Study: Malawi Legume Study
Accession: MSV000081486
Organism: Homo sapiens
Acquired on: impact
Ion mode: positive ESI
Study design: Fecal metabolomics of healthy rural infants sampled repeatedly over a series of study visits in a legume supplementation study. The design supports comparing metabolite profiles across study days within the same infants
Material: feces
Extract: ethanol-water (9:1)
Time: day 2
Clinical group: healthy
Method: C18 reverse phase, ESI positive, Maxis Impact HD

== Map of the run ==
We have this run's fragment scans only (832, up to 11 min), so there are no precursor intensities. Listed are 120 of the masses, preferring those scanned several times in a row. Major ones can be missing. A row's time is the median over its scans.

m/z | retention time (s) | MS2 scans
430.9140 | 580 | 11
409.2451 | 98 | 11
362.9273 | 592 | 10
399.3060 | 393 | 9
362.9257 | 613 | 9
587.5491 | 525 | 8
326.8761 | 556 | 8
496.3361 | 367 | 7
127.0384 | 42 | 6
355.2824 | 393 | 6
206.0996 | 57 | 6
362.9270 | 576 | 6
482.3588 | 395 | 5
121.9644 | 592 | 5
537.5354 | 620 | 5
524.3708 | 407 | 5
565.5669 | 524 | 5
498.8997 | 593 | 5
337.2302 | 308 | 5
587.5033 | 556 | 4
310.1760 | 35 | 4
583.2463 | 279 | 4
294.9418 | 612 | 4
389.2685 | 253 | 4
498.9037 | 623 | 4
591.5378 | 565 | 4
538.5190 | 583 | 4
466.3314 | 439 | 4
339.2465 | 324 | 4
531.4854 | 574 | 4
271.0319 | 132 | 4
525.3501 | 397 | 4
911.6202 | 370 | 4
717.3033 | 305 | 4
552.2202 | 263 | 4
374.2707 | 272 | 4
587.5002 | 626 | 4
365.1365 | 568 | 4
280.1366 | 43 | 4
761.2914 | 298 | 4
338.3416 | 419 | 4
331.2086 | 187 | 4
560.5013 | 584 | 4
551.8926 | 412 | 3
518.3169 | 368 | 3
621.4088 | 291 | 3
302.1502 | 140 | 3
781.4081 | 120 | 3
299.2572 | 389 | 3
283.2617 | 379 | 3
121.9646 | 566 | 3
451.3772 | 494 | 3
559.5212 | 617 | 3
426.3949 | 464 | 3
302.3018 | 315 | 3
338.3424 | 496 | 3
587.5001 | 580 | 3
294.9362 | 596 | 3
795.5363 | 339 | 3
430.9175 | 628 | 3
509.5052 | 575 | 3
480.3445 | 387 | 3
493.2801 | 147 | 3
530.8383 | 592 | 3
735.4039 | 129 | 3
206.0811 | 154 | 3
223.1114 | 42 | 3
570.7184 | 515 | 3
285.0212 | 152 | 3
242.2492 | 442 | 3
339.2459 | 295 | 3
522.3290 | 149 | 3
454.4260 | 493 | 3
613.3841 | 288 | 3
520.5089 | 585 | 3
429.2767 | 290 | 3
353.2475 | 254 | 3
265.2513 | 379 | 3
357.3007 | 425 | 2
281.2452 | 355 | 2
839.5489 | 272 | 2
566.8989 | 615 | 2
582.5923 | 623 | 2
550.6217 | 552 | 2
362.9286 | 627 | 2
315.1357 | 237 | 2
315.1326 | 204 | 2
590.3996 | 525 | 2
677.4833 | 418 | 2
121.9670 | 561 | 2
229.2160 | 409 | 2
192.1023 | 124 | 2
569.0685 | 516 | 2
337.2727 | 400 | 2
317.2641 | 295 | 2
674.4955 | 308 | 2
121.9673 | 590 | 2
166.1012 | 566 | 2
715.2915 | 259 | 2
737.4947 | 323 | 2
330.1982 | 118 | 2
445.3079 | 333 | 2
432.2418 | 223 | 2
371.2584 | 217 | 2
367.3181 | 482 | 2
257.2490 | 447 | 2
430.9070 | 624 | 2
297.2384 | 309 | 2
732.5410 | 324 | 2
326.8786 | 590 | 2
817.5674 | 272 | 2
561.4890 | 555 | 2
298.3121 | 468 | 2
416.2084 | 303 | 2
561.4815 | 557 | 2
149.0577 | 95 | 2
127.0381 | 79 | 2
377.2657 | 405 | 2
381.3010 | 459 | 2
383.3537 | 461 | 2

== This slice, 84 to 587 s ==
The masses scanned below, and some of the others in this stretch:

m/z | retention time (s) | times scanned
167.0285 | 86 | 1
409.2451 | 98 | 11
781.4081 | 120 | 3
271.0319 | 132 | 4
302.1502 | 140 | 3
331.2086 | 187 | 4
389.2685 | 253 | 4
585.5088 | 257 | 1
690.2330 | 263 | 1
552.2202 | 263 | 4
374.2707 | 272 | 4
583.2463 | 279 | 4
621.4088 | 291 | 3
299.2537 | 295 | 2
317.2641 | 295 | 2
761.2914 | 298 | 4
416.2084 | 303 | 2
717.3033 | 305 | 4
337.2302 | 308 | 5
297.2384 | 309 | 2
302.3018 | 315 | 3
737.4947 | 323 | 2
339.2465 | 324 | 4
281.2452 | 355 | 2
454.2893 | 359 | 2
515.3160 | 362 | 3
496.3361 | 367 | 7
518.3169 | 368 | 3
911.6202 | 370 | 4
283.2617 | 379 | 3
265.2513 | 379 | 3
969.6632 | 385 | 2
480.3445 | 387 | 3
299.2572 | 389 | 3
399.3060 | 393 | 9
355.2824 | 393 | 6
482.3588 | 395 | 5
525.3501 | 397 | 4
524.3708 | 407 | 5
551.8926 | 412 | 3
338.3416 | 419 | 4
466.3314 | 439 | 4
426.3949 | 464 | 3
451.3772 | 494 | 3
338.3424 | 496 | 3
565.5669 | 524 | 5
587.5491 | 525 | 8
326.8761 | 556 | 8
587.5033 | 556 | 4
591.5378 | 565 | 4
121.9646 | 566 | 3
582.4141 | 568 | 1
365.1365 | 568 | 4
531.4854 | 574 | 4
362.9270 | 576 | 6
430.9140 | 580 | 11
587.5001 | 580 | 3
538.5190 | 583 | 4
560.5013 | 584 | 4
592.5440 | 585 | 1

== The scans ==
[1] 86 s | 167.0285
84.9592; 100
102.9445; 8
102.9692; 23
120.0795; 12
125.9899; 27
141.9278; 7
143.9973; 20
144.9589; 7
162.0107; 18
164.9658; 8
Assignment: Likely inorganic or metal-containing ion.

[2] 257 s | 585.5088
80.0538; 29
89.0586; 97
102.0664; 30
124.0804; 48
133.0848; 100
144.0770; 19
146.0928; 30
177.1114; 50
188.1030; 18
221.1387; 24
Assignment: Ion formula probably C35H69O6+.

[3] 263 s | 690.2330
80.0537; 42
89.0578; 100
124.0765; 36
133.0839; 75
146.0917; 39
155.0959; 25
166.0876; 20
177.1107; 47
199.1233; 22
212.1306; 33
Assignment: By mass alone: 166.0876 C9H12NO2+, 146.0917 C5H12N3O2+, 124.0765 C7H10NO+. Formula: undetermined. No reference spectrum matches.

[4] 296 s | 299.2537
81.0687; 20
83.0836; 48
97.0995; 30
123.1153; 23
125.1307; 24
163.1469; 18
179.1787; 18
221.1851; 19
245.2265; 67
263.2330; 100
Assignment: Mass differences fit 2 H2O to 263.2330. Formula: undetermined. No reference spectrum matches.

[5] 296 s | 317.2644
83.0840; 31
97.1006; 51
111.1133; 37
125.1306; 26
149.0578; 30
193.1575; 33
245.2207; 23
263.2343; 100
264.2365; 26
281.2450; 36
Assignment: Mass differences fit 2 H2O to 281.2450, 3 H2O to 263.2343. By mass alone: 97.1006 C7H13+. Formula: undetermined. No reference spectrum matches.

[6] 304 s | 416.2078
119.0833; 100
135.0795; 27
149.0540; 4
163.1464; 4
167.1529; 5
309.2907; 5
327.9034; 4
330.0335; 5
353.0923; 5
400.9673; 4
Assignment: Ion formula probably C23H30NO6+. A better scan would help confirm this. Some main peaks are unassigned, so the spectrum may be mixed.

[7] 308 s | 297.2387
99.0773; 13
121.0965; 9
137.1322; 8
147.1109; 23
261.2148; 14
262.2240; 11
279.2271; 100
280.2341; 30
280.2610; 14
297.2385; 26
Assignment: Mass differences fit H2O to 279.2271. By mass alone: 121.0965 C4H13N2O2+. Formula: undetermined. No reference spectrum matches.

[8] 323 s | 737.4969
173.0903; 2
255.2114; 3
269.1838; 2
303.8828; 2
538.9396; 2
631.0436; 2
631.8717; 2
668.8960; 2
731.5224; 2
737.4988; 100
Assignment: Ion formula probably C36H74NaO13+. Another ion of the same compound would help confirm this.

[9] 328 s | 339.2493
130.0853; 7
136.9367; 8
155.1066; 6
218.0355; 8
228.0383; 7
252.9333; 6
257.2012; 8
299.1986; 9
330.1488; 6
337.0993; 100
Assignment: Ion formula probably C18H36NaO4+. A better scan would help confirm this. Some main peaks are unassigned, so the spectrum may be mixed.

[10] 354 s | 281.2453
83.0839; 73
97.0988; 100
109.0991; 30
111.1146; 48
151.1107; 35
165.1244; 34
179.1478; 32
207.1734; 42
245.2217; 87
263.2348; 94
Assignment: The ion is C18H33O2+. A better scan would help confirm this. Some main peaks are unassigned, so the spectrum may be mixed.

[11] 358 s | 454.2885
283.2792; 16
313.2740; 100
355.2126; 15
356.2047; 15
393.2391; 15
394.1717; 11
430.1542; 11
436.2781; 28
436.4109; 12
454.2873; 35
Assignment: Mass differences fit H2O to 436.2781. Candidate ion formulas, none certain: C21H41N3NaO6+, score 0.08. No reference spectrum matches.

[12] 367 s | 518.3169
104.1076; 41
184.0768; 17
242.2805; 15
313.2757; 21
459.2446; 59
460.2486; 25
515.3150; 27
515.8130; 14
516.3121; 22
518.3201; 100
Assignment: Ion formula probably C22H48NO12+. The call may need more than this one scan.

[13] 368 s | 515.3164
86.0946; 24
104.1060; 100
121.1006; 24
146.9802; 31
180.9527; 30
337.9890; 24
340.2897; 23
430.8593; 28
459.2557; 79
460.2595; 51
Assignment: Mass differences fit C4H8 to 459.2557. By mass alone: 104.1060 C5H14NO+. Formula: undetermined. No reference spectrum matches.

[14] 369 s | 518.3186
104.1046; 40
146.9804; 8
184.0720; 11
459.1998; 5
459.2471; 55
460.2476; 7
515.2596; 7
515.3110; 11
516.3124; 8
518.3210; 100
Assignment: Tentatively the lipid LPC 16:0 (C24H50NO7P, [M+Na]+).

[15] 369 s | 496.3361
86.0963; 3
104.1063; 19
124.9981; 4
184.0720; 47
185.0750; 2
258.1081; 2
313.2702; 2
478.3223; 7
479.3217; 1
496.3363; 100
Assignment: Appears at about the same time as scan 14, and the two masses fit one molecule, C24H50NO7P, as [M+Na]+ there and [M+H]+ here. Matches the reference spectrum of LPC 16:0: C24H50NO7P, ion [M+H]+.
Peaks: m/z 496.3363 C24H51NO7P+ precursor | m/z 184.0720 C5H15NO4P+ | m/z 104.1063 C5H14NO+ | m/z 86.0963 C5H12N+

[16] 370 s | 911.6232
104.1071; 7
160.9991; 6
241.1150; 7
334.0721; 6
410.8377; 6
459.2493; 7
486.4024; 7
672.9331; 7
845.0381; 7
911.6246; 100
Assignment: Ion formula probably C45H92NaO16+. Another ion of the same compound would help confirm this.

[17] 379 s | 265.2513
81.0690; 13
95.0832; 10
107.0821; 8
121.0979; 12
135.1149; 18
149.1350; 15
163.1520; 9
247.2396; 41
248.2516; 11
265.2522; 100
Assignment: Ion formula probably C18H33O+.

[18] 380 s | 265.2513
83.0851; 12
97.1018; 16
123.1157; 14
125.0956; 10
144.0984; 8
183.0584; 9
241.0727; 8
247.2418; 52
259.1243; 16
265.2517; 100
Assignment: Likely the lipid FA 18:1 (C18H34O2, [M+H-H2O]+).

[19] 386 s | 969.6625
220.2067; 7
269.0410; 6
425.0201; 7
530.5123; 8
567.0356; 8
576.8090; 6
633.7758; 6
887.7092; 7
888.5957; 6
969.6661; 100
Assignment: Ion formula probably C48H98NaO17+. Another ion of the same compound would help confirm this.

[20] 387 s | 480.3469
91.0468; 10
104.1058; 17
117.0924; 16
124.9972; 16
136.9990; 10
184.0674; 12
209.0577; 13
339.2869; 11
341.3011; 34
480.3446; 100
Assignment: The ion is C24H51NO6P+. A better scan would help confirm this.

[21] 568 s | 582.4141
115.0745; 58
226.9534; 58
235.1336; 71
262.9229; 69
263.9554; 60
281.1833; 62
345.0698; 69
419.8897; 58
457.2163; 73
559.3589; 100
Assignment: Ion formula probably C29H61NO8P+. Some main peaks are unassigned, so the spectrum may be mixed.

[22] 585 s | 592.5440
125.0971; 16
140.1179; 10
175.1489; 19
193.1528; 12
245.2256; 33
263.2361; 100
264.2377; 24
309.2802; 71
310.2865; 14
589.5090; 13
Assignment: By mass alone: 125.0971 C8H13O+. Formula: undetermined. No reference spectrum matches.

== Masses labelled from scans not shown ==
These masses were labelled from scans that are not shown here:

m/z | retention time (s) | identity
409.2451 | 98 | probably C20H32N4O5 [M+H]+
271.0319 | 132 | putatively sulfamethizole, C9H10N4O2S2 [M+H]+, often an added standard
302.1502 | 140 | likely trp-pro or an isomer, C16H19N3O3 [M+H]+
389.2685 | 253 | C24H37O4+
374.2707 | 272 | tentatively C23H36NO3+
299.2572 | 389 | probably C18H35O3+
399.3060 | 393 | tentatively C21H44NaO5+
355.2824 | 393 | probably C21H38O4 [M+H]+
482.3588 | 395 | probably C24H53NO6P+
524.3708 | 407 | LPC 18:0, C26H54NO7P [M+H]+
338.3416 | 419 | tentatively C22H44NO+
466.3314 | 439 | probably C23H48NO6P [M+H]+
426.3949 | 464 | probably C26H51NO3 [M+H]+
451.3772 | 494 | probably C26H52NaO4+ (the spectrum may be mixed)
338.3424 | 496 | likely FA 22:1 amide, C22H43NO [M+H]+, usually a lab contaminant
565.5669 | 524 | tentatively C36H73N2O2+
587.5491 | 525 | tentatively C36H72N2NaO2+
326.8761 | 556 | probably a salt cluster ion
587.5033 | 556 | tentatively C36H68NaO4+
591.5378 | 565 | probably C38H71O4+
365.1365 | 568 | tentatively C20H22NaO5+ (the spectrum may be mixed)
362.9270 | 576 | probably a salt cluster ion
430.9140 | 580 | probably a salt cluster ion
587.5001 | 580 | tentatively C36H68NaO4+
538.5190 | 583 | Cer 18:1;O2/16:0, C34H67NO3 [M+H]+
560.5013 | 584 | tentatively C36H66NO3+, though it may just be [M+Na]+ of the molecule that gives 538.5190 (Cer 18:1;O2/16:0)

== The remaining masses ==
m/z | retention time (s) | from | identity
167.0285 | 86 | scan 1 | probably an inorganic or metal-containing ion
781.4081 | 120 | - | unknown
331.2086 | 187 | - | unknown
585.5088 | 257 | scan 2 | tentatively C35H69O6+
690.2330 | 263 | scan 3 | unknown
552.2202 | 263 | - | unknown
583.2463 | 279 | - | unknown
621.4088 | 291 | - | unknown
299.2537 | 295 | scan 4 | unknown
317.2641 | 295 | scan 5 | unknown
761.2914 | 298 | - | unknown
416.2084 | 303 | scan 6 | tentatively C23H30NO6+ (the spectrum may be mixed)
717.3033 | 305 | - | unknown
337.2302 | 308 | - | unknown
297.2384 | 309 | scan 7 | unknown
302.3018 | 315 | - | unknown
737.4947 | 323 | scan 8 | tentatively C36H74NaO13+
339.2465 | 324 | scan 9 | tentatively C18H36NaO4+ (the spectrum may be mixed)
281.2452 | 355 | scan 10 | probably C18H33O2+ (the spectrum may be mixed)
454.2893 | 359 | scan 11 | unknown
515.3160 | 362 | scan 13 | unknown
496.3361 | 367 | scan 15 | putatively LPC 16:0, C24H50NO7P [M+H]+
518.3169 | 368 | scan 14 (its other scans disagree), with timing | probably [M+Na]+ of the molecule that gives 496.3361 (putatively LPC 16:0)
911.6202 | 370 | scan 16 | tentatively C45H92NaO16+
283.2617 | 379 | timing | probably [M+H]+ of the molecule that gives 265.2513 (likely FA 18:1)
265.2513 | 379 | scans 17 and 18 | likely FA 18:1, C18H34O2 [M+H-H2O]+
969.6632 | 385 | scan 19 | tentatively C48H98NaO17+
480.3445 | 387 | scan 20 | probably C24H51NO6P+
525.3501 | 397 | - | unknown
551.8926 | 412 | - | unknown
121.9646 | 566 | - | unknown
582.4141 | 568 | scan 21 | tentatively C29H61NO8P+ (the spectrum may be mixed)
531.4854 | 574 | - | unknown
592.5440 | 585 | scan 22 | unknown

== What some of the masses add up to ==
- At 367 s, 2 masses probably come from one molecule, putatively LPC 16:0 (C24H50NO7P): 496.3361 [M+H]+ and 518.3169 [M+Na]+.
- At 379 s, 2 masses probably come from one molecule, likely FA 18:1 (C18H34O2): 265.2513 [M+H-H2O]+ and 283.2617 [M+H]+.